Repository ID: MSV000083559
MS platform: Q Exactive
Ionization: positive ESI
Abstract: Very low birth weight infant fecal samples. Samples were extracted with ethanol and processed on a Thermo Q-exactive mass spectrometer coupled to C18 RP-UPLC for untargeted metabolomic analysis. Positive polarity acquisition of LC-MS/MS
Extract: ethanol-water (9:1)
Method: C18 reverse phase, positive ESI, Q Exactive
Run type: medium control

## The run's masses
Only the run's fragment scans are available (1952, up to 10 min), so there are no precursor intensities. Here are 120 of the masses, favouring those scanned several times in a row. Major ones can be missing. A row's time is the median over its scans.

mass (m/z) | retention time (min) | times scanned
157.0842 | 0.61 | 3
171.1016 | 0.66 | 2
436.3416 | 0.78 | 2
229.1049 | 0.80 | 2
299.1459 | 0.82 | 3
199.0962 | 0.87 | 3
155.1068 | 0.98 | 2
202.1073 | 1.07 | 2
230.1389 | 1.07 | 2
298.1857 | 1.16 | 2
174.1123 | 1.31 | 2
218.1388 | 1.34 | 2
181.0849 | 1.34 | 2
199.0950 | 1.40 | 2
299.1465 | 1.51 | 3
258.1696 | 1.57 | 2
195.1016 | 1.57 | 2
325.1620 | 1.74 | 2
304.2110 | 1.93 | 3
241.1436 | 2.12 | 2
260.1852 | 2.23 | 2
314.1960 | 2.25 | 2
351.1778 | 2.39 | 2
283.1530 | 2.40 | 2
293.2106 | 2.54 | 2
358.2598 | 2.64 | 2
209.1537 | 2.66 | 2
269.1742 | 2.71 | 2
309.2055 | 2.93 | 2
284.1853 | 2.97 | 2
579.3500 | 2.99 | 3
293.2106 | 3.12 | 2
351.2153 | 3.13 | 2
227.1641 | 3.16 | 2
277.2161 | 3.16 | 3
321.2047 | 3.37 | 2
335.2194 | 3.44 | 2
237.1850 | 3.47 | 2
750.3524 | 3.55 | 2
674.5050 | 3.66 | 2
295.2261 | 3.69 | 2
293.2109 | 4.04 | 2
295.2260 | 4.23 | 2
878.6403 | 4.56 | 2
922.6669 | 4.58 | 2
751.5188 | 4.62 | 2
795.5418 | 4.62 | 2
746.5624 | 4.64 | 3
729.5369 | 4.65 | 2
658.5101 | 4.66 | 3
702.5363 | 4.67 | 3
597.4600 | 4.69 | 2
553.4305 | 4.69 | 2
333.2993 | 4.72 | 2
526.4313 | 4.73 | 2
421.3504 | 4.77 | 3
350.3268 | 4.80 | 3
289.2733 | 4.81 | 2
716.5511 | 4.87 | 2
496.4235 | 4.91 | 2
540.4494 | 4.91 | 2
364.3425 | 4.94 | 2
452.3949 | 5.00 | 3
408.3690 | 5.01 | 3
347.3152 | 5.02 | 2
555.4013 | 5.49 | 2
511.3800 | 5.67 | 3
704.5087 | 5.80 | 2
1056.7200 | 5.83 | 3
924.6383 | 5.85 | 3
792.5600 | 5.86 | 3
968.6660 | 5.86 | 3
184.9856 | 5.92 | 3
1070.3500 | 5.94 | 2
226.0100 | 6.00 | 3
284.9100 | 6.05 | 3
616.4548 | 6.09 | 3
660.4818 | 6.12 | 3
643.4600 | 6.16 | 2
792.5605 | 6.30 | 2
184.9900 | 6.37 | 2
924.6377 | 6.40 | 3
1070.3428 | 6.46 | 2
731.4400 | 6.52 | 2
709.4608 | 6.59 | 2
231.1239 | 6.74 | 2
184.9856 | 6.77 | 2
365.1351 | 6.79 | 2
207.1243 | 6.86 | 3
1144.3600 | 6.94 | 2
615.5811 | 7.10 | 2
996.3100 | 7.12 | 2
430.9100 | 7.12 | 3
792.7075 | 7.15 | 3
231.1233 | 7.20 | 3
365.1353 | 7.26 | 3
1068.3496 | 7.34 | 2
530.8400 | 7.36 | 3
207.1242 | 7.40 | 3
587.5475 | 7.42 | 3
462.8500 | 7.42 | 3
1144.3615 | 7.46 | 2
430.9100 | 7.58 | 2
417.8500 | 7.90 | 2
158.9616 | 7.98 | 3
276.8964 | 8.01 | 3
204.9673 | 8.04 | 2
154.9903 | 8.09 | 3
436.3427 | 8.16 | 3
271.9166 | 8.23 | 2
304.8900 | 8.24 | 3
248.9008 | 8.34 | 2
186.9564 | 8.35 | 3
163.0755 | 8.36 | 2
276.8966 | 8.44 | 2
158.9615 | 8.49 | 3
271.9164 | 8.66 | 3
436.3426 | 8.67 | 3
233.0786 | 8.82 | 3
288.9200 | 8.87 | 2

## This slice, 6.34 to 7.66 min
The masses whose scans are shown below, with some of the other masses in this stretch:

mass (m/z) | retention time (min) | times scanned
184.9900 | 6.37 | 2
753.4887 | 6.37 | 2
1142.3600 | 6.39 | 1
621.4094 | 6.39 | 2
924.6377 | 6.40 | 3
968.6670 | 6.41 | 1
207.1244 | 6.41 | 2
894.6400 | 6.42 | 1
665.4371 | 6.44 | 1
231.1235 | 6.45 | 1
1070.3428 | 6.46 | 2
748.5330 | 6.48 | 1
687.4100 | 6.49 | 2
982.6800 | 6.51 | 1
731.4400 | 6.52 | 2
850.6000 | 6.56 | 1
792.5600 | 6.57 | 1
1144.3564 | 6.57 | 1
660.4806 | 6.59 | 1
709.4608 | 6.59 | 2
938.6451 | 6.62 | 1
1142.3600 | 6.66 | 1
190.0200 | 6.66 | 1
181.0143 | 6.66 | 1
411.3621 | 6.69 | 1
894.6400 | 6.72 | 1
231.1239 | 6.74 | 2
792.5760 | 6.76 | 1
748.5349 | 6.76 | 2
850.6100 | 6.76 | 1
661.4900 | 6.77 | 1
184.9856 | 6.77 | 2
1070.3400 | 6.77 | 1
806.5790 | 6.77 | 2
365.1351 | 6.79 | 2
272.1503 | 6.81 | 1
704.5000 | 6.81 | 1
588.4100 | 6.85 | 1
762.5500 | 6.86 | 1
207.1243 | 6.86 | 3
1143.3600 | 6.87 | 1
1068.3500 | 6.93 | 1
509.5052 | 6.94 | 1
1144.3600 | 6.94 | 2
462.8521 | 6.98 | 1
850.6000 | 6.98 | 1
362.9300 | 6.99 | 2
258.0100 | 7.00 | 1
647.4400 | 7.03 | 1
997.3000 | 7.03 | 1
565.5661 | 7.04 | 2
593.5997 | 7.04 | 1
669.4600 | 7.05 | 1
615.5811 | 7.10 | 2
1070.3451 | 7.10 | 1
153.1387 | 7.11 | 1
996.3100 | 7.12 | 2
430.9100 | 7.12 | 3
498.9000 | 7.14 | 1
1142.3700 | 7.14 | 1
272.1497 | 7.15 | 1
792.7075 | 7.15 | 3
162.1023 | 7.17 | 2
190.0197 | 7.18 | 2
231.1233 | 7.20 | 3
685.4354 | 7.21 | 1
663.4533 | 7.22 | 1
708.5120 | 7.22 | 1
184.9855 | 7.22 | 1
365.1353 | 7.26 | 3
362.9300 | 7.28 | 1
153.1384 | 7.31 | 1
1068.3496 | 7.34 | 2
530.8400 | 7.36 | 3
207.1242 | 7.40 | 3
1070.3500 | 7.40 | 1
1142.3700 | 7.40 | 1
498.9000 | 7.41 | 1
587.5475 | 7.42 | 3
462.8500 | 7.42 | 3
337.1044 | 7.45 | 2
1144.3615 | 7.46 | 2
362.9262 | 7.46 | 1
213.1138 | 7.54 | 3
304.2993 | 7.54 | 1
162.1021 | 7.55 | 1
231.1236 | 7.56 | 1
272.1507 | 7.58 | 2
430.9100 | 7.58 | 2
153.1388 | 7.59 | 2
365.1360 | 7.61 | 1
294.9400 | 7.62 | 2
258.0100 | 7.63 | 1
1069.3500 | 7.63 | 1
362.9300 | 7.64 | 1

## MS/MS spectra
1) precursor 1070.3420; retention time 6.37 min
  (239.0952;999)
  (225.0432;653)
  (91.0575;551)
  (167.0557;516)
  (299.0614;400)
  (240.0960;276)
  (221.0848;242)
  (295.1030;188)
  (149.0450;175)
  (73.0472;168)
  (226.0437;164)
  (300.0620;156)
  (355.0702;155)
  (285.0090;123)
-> Reads as siloxane background ion. (p = 0.95)

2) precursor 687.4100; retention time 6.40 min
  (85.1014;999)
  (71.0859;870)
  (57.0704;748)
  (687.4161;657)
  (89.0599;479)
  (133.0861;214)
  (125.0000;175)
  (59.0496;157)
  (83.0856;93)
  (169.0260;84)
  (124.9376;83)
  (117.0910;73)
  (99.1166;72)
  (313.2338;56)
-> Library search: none. No confident formula. Small ions: 99.1166 C7H15+, 89.0599 C4H9O2+, 85.1014 C6H13+, 83.0856 C6H11+, 71.0859 C5H11+, 59.0496 C3H7O+, 57.0704 C4H9+. Commonly read as 89.0599 (polyethylene glycol unit), though other structures fit.

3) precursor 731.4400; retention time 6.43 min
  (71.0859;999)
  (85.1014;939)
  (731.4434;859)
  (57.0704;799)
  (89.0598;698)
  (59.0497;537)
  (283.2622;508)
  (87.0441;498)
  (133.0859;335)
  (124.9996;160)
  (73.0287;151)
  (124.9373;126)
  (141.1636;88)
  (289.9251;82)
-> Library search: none. No confident formula. Small ions: 141.1636 C10H21+, 89.0598 C4H9O2+, 87.0441 C4H7O2+, 85.1014 C6H13+, 73.0287 C3H5O2+, 71.0859 C5H11+, 59.0497 C3H7O+, 57.0704 C4H9+. Commonly read as 89.0598 (polyethylene glycol unit), though other structures fit.

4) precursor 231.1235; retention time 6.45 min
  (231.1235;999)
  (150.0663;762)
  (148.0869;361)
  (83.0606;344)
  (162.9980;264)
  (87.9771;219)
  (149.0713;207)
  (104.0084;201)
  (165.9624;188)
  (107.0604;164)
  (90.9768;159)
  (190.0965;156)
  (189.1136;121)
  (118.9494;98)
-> Ion C12H15N4O+, likely [M+H]+ of C12H14N4O; structure open. A better scan would help confirm this. (p = 0.87).
Annotated peaks:
231.1235 precursor
190.0965 C10H12N3O+
189.1136 C10H13N4+
150.0663 C7H8N3O+
149.0713 C8H9N2O+
148.0869 C8H10N3+
107.0604 C6H7N2+
83.0606 C4H7N2+

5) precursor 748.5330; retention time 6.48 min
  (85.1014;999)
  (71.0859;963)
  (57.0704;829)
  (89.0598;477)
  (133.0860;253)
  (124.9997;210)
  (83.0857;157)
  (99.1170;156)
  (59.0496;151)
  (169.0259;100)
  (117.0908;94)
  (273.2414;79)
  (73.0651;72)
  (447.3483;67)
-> [M+NH4]+ of C36H75O12P; probably CCCCCCCCCCOCCOCCOCCOCCOP(=O)(O)OCCOCCOCCOCCOCCCCCCCCCC or a near isomer. (p = 0.72). Class: Organic phosphoric acids and derivatives.
Annotated peaks:
273.2414 C16H33O3+
169.0259 C4H10O5P+
133.0860 C6H13O3+
124.9997 C2H6O4P+
117.0908 C6H13O2+
99.1170 C7H15+
89.0598 C4H9O2+
85.1014 C6H13+
83.0857 C6H11+
73.0651 C4H9O+
71.0859 C5H11+
59.0496 C3H7O+
57.0704 C4H9+

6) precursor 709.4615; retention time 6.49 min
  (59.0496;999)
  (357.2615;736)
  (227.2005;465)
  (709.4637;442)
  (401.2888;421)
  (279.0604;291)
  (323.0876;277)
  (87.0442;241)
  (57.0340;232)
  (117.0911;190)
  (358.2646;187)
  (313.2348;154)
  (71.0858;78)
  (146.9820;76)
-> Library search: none. No confident formula. Small ions: 87.0442 C4H7O2+, 71.0858 C5H11+, 59.0496 C3H7O+, 57.0340 C3H5O+.

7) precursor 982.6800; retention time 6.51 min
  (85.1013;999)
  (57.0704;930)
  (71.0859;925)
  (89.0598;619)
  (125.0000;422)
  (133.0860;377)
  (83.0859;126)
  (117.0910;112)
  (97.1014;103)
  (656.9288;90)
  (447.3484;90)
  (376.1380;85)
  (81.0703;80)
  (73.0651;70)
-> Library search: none. No confident formula. Small ions: 97.1014 C7H13+, 89.0598 C4H9O2+, 85.1013 C6H13+, 83.0859 C6H11+, 81.0703 C6H9+, 73.0651 C4H9O+, 71.0859 C5H11+, 57.0704 C4H9+. Commonly read as 89.0598 (polyethylene glycol unit), though other structures fit.

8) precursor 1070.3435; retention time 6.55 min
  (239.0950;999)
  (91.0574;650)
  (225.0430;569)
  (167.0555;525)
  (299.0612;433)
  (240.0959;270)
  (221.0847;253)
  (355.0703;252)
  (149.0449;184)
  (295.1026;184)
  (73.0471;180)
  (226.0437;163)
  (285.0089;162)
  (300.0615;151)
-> Reads as siloxane background ion. (p = 0.95)

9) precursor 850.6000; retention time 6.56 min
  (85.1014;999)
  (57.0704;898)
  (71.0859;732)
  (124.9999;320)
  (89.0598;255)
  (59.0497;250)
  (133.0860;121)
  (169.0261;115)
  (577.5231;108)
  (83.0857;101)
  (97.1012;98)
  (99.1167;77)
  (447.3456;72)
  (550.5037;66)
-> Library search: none. No confident formula. Small ions: 99.1167 C7H15+, 97.1012 C7H13+, 89.0598 C4H9O2+, 85.1014 C6H13+, 83.0857 C6H11+, 71.0859 C5H11+, 59.0497 C3H7O+, 57.0704 C4H9+. Commonly read as 89.0598 (polyethylene glycol unit), though other structures fit.

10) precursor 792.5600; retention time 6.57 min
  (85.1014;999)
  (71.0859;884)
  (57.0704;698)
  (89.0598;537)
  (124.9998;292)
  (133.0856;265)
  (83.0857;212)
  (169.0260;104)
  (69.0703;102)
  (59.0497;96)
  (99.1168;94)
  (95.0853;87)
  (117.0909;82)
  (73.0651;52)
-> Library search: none. No confident formula. Small ions: 99.1168 C7H15+, 95.0853 C7H11+, 89.0598 C4H9O2+, 85.1014 C6H13+, 83.0857 C6H11+, 73.0651 C4H9O+, 71.0859 C5H11+, 69.0703 C5H9+, 59.0497 C3H7O+, 57.0704 C4H9+. Commonly read as 89.0598 (polyethylene glycol unit), though other structures fit.

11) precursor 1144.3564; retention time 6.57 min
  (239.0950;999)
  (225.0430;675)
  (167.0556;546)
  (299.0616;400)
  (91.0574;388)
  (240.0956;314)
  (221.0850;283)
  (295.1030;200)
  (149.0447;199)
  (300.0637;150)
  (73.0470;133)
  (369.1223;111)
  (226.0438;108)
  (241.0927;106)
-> Reads as siloxane background ion. (p = 0.95)

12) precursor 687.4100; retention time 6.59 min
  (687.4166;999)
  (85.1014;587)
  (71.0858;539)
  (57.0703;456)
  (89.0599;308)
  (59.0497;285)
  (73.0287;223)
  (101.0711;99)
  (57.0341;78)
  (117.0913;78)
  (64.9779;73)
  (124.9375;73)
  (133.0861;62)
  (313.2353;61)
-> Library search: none. No confident formula. Small ions: 101.0711 C4H9N2O+, 89.0599 C4H9O2+, 85.1014 C6H13+, 73.0287 C3H5O2+, 71.0858 C5H11+, 59.0497 C3H7O+, 57.0703 C4H9+, 57.0341 C3H5O+. Commonly read as 89.0599 (polyethylene glycol unit), though other structures fit.

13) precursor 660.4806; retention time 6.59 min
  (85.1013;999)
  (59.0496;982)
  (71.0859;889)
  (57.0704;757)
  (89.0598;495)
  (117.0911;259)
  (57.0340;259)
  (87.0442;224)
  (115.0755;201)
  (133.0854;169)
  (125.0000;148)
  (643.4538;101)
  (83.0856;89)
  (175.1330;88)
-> Ion C32H71NO10P+, likely [M+NH4]+ of C32H67O10P; structure open. (p = 0.78).
Annotated peaks:
643.4538 C32H68O10P+
175.1330 C9H19O3+
133.0854 C6H13O3+
125.0000 C2H6O4P+
117.0911 C6H13O2+
115.0755 C6H11O2+
89.0598 C4H9O2+
87.0442 C4H7O2+
85.1013 C6H13+
83.0856 C6H11+
71.0859 C5H11+
59.0496 C3H7O+
57.0704 C4H9+
57.0340 C3H5O+
Candidates for C32H67O10P [M+NH4]+, with the chance of each:
0.43 bis[2-[2-(2-decoxyethoxy)ethoxy]ethyl] hydrogen phosphate, CCCCCCCCCCOCCOCCOCCOP(=O)(O)OCCOCCOCCOCCCCCCCCCC
0.57 something else

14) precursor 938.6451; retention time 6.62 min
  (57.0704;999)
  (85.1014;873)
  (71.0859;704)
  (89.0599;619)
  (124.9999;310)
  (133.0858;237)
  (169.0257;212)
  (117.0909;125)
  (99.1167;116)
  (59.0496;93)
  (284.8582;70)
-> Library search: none. No confident formula. Small ions: 99.1167 C7H15+, 89.0599 C4H9O2+, 85.1014 C6H13+, 71.0859 C5H11+, 59.0496 C3H7O+, 57.0704 C4H9+. Commonly read as 89.0599 (polyethylene glycol unit), though other structures fit.

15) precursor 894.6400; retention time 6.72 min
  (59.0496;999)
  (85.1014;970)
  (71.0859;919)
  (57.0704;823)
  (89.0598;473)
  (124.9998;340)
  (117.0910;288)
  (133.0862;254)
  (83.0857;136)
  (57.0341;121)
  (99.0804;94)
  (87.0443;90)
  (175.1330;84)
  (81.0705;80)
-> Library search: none. No confident formula. Small ions: 89.0598 C4H9O2+, 87.0443 C4H7O2+, 85.1014 C6H13+, 83.0857 C6H11+, 81.0705 C6H9+, 71.0859 C5H11+, 59.0496 C3H7O+, 57.0704 C4H9+, 57.0341 C3H5O+. Commonly read as 89.0598 (polyethylene glycol unit), though other structures fit.

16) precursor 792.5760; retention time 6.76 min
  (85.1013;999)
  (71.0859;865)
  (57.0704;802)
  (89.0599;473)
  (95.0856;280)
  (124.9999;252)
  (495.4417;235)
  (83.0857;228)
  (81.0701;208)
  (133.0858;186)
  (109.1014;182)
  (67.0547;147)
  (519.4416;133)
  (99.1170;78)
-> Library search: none. No confident formula. Small ions: 109.1014 C8H13+, 99.1170 C7H15+, 95.0856 C7H11+, 89.0599 C4H9O2+, 85.1013 C6H13+, 83.0857 C6H11+, 81.0701 C6H9+, 71.0859 C5H11+, 67.0547 C5H7+, 57.0704 C4H9+. Commonly read as 89.0599 (polyethylene glycol unit), though other structures fit.

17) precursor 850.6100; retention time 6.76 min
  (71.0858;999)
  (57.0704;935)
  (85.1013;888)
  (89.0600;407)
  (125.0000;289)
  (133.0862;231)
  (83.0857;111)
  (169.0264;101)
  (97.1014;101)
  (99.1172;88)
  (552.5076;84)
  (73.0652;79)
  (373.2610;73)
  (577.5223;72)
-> [M+NH4]+ of C41H84O16; probably CCCCCCCCCCCOCCOCCOCCOCCOCCOCCOCCOCCOCCOCCOCCOCCOCCOCCOCCO or a near isomer. (p = 0.70).
Annotated peaks:
133.0862 C6H13O3+
99.1172 C7H15+
97.1014 C7H13+
89.0600 C4H9O2+
85.1013 C6H13+
83.0857 C6H11+
73.0652 C4H9O+
71.0858 C5H11+
57.0704 C4H9+

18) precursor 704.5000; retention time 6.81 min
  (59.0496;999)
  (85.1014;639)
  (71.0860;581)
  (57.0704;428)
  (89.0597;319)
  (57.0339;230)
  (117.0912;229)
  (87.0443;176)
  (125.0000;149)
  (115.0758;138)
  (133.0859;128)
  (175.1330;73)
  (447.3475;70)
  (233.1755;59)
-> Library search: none. No confident formula. Small ions: 115.0758 C6H11O2+, 89.0597 C4H9O2+, 87.0443 C4H7O2+, 85.1014 C6H13+, 71.0860 C5H11+, 59.0496 C3H7O+, 57.0704 C4H9+, 57.0339 C3H5O+. Commonly read as 89.0597 (polyethylene glycol unit), though other structures fit.

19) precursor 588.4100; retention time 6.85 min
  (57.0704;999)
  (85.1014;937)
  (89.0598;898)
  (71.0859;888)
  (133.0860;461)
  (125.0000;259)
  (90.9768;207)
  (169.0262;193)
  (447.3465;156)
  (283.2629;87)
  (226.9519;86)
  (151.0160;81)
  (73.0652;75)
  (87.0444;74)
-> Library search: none. No confident formula. Small ions: 89.0598 C4H9O2+, 87.0444 C4H7O2+, 85.1014 C6H13+, 73.0652 C4H9O+, 71.0859 C5H11+, 57.0704 C4H9+. Commonly read as 89.0598 (polyethylene glycol unit), though other structures fit.

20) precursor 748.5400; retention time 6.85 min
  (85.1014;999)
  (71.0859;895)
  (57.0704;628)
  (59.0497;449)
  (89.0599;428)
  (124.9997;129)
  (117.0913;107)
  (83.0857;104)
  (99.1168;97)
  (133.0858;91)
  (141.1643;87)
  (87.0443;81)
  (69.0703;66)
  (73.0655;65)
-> [M+NH4]+ of C36H74O14; probably CCCCCCCCCCOCCOCCOCCOCCOCCOCCOCCOCCOCCOCCOCCOCCOCCO or a near isomer. (p = 0.70).
Annotated peaks:
141.1643 C10H21+
133.0858 C6H13O3+
117.0913 C6H13O2+
99.1168 C7H15+
89.0599 C4H9O2+
87.0443 C4H7O2+
85.1014 C6H13+
83.0857 C6H11+
73.0655 C4H9O+
71.0859 C5H11+
69.0703 C5H9+
59.0497 C3H7O+
57.0704 C4H9+

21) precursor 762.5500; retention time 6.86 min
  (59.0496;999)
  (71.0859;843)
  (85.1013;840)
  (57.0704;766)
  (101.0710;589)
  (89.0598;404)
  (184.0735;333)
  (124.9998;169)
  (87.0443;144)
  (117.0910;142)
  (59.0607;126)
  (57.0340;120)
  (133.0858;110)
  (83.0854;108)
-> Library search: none. No confident formula. Small ions: 101.0710 C4H9N2O+, 89.0598 C4H9O2+, 87.0443 C4H7O2+, 85.1013 C6H13+, 83.0854 C6H11+, 71.0859 C5H11+, 59.0607 C2H7N2+, 59.0496 C3H7O+, 57.0704 C4H9+, 57.0340 C3H5O+. Commonly read as 89.0598 (polyethylene glycol unit), though other structures fit.

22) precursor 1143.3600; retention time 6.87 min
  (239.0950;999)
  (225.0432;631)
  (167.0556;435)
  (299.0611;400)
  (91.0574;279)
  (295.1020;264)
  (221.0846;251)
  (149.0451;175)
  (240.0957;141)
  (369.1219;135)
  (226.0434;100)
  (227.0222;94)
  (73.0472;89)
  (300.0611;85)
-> Reads as siloxane background ion. (p = 0.95)

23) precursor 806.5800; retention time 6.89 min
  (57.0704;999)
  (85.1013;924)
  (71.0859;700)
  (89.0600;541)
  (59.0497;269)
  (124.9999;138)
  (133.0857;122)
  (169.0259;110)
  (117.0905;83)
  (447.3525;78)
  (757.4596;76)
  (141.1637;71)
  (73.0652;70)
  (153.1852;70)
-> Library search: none. No confident formula. Small ions: 141.1637 C10H21+, 89.0600 C4H9O2+, 85.1013 C6H13+, 73.0652 C4H9O+, 71.0859 C5H11+, 59.0497 C3H7O+, 57.0704 C4H9+. Commonly read as 89.0600 (polyethylene glycol unit), though other structures fit.

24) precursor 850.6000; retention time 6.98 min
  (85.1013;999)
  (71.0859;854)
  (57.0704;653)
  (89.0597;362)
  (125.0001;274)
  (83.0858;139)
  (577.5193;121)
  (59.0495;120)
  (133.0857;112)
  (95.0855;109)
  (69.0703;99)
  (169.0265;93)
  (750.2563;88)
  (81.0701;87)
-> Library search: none. No confident formula. Small ions: 95.0855 C7H11+, 89.0597 C4H9O2+, 85.1013 C6H13+, 83.0858 C6H11+, 81.0701 C6H9+, 71.0859 C5H11+, 69.0703 C5H9+, 59.0495 C3H7O+, 57.0704 C4H9+. Commonly read as 89.0597 (polyethylene glycol unit), though other structures fit.

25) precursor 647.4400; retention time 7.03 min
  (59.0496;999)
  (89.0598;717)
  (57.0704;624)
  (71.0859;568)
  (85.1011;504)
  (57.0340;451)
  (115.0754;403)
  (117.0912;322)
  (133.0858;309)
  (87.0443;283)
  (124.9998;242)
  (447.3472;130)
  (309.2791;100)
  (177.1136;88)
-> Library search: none. No confident formula. Small ions: 89.0598 C4H9O2+, 87.0443 C4H7O2+, 85.1011 C6H13+, 71.0859 C5H11+, 59.0496 C3H7O+, 57.0704 C4H9+, 57.0340 C3H5O+. Commonly read as 89.0598 (polyethylene glycol unit), though other structures fit.

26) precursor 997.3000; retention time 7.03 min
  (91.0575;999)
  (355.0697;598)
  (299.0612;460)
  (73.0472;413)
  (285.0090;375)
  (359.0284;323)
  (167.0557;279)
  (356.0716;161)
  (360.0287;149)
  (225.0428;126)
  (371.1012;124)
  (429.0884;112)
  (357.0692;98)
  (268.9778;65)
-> Reads as siloxane background ion. (p = 0.95)

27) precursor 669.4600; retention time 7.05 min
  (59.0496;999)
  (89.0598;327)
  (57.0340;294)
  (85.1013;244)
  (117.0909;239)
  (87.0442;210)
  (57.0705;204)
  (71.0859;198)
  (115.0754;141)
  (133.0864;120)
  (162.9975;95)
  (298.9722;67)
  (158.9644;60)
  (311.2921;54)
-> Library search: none. No confident formula. Small ions: 133.0864 C6H13O3+, 89.0598 C4H9O2+, 87.0442 C4H7O2+, 85.1013 C6H13+, 71.0859 C5H11+, 59.0496 C3H7O+, 57.0705 C4H9+, 57.0340 C3H5O+. Commonly read as 89.0598 (polyethylene glycol unit), though other structures fit.

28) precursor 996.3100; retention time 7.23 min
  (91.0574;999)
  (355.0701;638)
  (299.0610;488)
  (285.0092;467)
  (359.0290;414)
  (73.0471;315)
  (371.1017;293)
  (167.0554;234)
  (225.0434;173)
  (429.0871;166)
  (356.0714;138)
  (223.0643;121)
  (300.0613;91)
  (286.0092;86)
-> Reads as siloxane background ion. (p = 0.95)

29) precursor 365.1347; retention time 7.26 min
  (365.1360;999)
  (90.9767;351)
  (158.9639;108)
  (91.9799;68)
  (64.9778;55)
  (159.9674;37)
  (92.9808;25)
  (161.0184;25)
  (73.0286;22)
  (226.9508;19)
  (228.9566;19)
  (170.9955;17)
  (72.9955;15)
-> Composition C20H22NaO5+; not identified further. Another ion of the same compound would help confirm this.

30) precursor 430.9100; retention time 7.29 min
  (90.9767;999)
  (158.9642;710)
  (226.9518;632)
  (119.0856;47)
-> Reads as salt cluster ion. (p = 0.80)

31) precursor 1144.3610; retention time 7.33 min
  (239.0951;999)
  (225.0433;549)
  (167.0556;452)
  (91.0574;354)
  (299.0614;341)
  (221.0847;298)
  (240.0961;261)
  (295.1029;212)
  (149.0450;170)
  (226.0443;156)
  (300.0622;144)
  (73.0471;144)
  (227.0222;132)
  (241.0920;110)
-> Reads as siloxane background ion. (p = 0.95)

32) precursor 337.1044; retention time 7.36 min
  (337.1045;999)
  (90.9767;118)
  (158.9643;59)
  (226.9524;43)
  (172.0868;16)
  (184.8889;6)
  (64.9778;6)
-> Composition C18H18NaO5+; not identified further. Another ion of the same compound would help confirm this.

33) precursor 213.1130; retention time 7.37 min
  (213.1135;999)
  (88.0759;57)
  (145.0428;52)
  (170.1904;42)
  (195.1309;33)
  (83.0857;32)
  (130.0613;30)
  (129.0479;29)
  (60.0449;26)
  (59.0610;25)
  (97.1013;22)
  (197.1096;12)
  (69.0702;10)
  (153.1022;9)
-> Best ion formula, uncertain: C12H13N4+. Another ion of the same compound would help confirm this.

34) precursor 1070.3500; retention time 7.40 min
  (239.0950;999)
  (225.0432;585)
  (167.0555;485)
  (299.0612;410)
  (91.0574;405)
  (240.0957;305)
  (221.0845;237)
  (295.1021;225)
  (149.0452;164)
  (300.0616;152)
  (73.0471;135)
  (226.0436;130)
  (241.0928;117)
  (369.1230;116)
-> Reads as siloxane background ion. (p = 0.95)

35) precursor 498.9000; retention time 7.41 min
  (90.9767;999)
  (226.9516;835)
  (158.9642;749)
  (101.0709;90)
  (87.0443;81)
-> Reads as salt cluster ion. (p = 0.96)

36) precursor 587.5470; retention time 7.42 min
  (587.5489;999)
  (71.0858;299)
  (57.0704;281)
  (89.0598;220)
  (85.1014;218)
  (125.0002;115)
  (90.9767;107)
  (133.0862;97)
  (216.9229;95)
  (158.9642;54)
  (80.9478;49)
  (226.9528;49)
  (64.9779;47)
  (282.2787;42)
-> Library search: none. No confident formula. Small ions: 89.0598 C4H9O2+, 85.1014 C6H13+, 71.0858 C5H11+, 57.0704 C4H9+. Commonly read as 89.0598 (polyethylene glycol unit), though other structures fit.

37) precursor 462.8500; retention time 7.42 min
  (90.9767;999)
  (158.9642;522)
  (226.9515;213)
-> Likely salt cluster ion: C4H8O10Cl2Na6K+. (p = 0.87)

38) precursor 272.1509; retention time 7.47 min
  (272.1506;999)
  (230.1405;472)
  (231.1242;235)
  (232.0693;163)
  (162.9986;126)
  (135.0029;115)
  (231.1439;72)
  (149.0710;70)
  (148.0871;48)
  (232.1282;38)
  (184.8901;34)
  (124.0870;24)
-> Best ion formula, uncertain: C14H18N5O+. Another ion of the same compound would help confirm this. (p = 0.89).
Annotated peaks:
272.1506 precursor
231.1242 C12H15N4O+
230.1405 C12H16N5+
149.0710 C8H9N2O+
148.0871 C8H10N3+
124.0870 C6H10N3+

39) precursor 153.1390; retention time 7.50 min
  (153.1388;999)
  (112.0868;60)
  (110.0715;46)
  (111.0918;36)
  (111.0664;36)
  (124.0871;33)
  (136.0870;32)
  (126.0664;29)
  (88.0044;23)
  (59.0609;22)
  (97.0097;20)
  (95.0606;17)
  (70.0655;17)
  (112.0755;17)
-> Best ion formula, uncertain: C9H17N2+.

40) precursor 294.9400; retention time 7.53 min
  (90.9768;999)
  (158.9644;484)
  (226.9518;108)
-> Reads as salt cluster ion. (p = 0.80)

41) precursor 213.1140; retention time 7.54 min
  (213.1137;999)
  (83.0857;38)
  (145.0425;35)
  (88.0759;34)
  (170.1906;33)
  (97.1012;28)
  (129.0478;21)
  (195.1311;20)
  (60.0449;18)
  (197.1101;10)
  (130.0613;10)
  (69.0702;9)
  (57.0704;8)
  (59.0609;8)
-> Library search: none. No confident formula. Small ions: 97.1012 C7H13+, 83.0857 C6H11+, 69.0702 C5H9+, 59.0609 C2H7N2+, 57.0704 C4H9+.

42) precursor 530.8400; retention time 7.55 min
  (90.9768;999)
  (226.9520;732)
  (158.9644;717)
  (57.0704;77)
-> Likely salt cluster ion: C5H9O12Cl2Na7K+. (p = 0.85)

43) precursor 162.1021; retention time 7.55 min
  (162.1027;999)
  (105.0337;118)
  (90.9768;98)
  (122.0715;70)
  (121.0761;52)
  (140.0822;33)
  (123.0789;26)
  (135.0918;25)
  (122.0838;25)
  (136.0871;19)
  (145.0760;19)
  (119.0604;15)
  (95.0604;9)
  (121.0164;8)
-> Composition C9H12N3+; not identified further. (p = 0.96).
Annotated peaks:
162.1027 precursor
145.0760 C9H9N2+
136.0871 C7H10N3+
135.0918 C8H11N2+
123.0789 C6H9N3+•
122.0838 C7H10N2+•
122.0715 C6H8N3+
121.0761 C7H9N2+
119.0604 C7H7N2+
95.0604 C5H7N2+

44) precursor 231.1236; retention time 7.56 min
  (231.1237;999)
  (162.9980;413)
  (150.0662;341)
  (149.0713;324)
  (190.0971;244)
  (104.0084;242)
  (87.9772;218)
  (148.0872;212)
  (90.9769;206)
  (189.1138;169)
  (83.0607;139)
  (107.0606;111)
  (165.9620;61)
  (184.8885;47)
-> Best ion formula, uncertain: C12H15N4O+. (p = 0.64).
Annotated peaks:
231.1237 precursor
190.0971 C10H12N3O+
189.1138 C10H13N4+
150.0662 C7H8N3O+
149.0713 C8H9N2O+
148.0872 C8H10N3+
107.0606 C6H7N2+
83.0607 C4H7N2+

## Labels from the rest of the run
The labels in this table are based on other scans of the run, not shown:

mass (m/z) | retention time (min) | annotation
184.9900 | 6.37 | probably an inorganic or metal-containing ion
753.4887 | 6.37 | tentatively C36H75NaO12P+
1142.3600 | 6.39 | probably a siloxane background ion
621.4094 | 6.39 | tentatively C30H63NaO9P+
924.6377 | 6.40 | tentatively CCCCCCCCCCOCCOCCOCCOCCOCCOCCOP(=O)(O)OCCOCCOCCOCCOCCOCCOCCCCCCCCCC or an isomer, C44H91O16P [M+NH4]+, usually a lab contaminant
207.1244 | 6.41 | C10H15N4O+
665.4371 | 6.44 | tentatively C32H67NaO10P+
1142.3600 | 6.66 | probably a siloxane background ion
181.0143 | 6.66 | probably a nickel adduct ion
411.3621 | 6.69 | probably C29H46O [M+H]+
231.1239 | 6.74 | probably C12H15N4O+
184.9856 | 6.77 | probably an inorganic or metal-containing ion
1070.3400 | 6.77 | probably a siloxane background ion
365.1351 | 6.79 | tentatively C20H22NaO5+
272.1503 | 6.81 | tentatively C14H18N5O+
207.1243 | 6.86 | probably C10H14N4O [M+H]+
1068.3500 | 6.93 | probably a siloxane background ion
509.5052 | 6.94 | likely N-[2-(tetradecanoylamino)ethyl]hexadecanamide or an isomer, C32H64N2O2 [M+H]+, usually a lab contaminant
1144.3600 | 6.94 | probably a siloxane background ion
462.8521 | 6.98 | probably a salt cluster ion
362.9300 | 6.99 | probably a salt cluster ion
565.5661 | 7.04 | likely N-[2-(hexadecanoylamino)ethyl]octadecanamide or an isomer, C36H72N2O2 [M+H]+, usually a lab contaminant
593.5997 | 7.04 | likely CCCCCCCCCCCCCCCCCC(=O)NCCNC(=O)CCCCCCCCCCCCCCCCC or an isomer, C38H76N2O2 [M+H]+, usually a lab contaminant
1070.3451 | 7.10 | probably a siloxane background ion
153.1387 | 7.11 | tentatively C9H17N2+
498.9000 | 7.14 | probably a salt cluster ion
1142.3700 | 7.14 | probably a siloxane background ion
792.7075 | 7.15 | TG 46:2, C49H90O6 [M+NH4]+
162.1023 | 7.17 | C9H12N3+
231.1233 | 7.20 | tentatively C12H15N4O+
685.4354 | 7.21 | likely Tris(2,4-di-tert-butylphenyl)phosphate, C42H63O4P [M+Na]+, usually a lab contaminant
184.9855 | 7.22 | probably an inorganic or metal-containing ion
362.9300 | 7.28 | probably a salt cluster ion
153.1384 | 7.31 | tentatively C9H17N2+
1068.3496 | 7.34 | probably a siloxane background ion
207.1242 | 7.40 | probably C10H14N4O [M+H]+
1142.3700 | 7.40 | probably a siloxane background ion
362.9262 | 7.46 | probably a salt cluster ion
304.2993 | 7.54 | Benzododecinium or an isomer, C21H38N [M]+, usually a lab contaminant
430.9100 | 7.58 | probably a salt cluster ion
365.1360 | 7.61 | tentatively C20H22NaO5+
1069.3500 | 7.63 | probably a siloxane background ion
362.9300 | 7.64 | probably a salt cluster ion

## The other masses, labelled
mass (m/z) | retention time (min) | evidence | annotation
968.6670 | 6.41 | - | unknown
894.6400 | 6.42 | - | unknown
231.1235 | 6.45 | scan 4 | probably C12H14N4O [M+H]+
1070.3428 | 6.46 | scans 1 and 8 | probably a siloxane background ion
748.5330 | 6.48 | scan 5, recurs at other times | likely CCCCCCCCCCOCCOCCOCCOCCOP(=O)(O)OCCOCCOCCOCCOCCCCCCCCCC or an isomer, C36H75O12P [M+NH4]+, usually a lab contaminant (perhaps background, or a peak's tail)
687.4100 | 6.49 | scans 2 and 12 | unknown
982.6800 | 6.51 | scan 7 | unknown
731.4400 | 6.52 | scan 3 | unknown
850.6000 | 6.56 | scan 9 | unknown
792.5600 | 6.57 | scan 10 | unknown
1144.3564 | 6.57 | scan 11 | probably a siloxane background ion
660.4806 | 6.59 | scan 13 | probably C32H67O10P [M+NH4]+
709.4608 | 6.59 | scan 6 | unknown
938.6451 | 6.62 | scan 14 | unknown
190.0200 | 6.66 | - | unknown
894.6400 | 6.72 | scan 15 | unknown
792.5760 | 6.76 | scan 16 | unknown
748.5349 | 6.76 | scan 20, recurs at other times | likely CCCCCCCCCCOCCOCCOCCOCCOCCOCCOCCOCCOCCOCCOCCOCCOCCO or an isomer, C36H74O14 [M+NH4]+, usually a lab contaminant (perhaps background, or a peak's tail)
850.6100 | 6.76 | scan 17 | likely CCCCCCCCCCCOCCOCCOCCOCCOCCOCCOCCOCCOCCOCCOCCOCCOCCOCCOCCO or an isomer, C41H84O16 [M+NH4]+, usually a lab contaminant
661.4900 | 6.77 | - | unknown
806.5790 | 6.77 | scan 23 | unknown
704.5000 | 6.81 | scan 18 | unknown
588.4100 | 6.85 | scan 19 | unknown
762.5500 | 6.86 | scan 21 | unknown
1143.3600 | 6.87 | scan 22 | probably a siloxane background ion
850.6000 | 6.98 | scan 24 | unknown
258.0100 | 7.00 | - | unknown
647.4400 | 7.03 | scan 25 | unknown
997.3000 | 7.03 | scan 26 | probably a siloxane background ion
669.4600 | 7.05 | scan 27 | unknown
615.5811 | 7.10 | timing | probably [M+Na]+ of the molecule that gives 593.5997 (C38H76N2O2), usually a lab contaminant
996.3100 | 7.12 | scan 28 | probably a siloxane background ion
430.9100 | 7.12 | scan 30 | probably a salt cluster ion
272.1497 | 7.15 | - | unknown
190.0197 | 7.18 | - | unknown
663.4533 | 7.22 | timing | probably [M+H]+ of the molecule that gives 685.4354 (likely Tris(2,4-di-tert-butylphenyl)phosphate), usually a lab contaminant
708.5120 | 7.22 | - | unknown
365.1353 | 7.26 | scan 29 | probably C20H22NaO5+
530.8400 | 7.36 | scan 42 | probably a salt cluster ion
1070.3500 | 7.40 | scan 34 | probably a siloxane background ion
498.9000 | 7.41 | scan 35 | probably a salt cluster ion
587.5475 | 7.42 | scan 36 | unknown
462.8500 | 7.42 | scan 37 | probably a salt cluster ion
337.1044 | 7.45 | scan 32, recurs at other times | probably C18H18NaO5+ (perhaps background, or a peak's tail)
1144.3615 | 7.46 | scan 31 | probably a siloxane background ion
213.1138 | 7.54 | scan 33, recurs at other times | tentatively C12H13N4+ (perhaps background, or a peak's tail)
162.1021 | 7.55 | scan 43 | C9H12N3+
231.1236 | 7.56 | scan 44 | tentatively C12H15N4O+
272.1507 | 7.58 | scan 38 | tentatively C14H18N5O+
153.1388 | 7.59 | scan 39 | tentatively C9H17N2+
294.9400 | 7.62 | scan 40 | probably a salt cluster ion
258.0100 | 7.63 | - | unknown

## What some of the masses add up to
- At 7.04 min, 2 masses probably come from one molecule, likely CCCCCCCCCCCCCCCCCC(=O)NCCNC(=O)CCCCCCCCCCCCCCCCC or an isomer (C38H76N2O2), usually a lab contaminant: 593.5997 [M+H]+ and 615.5811 [M+Na]+.
- At 7.21 min, 2 masses probably come from one molecule, likely Tris(2,4-di-tert-butylphenyl)phosphate (C42H63O4P), usually a lab contaminant: 685.4354 [M+Na]+ and 663.4533 [M+H]+.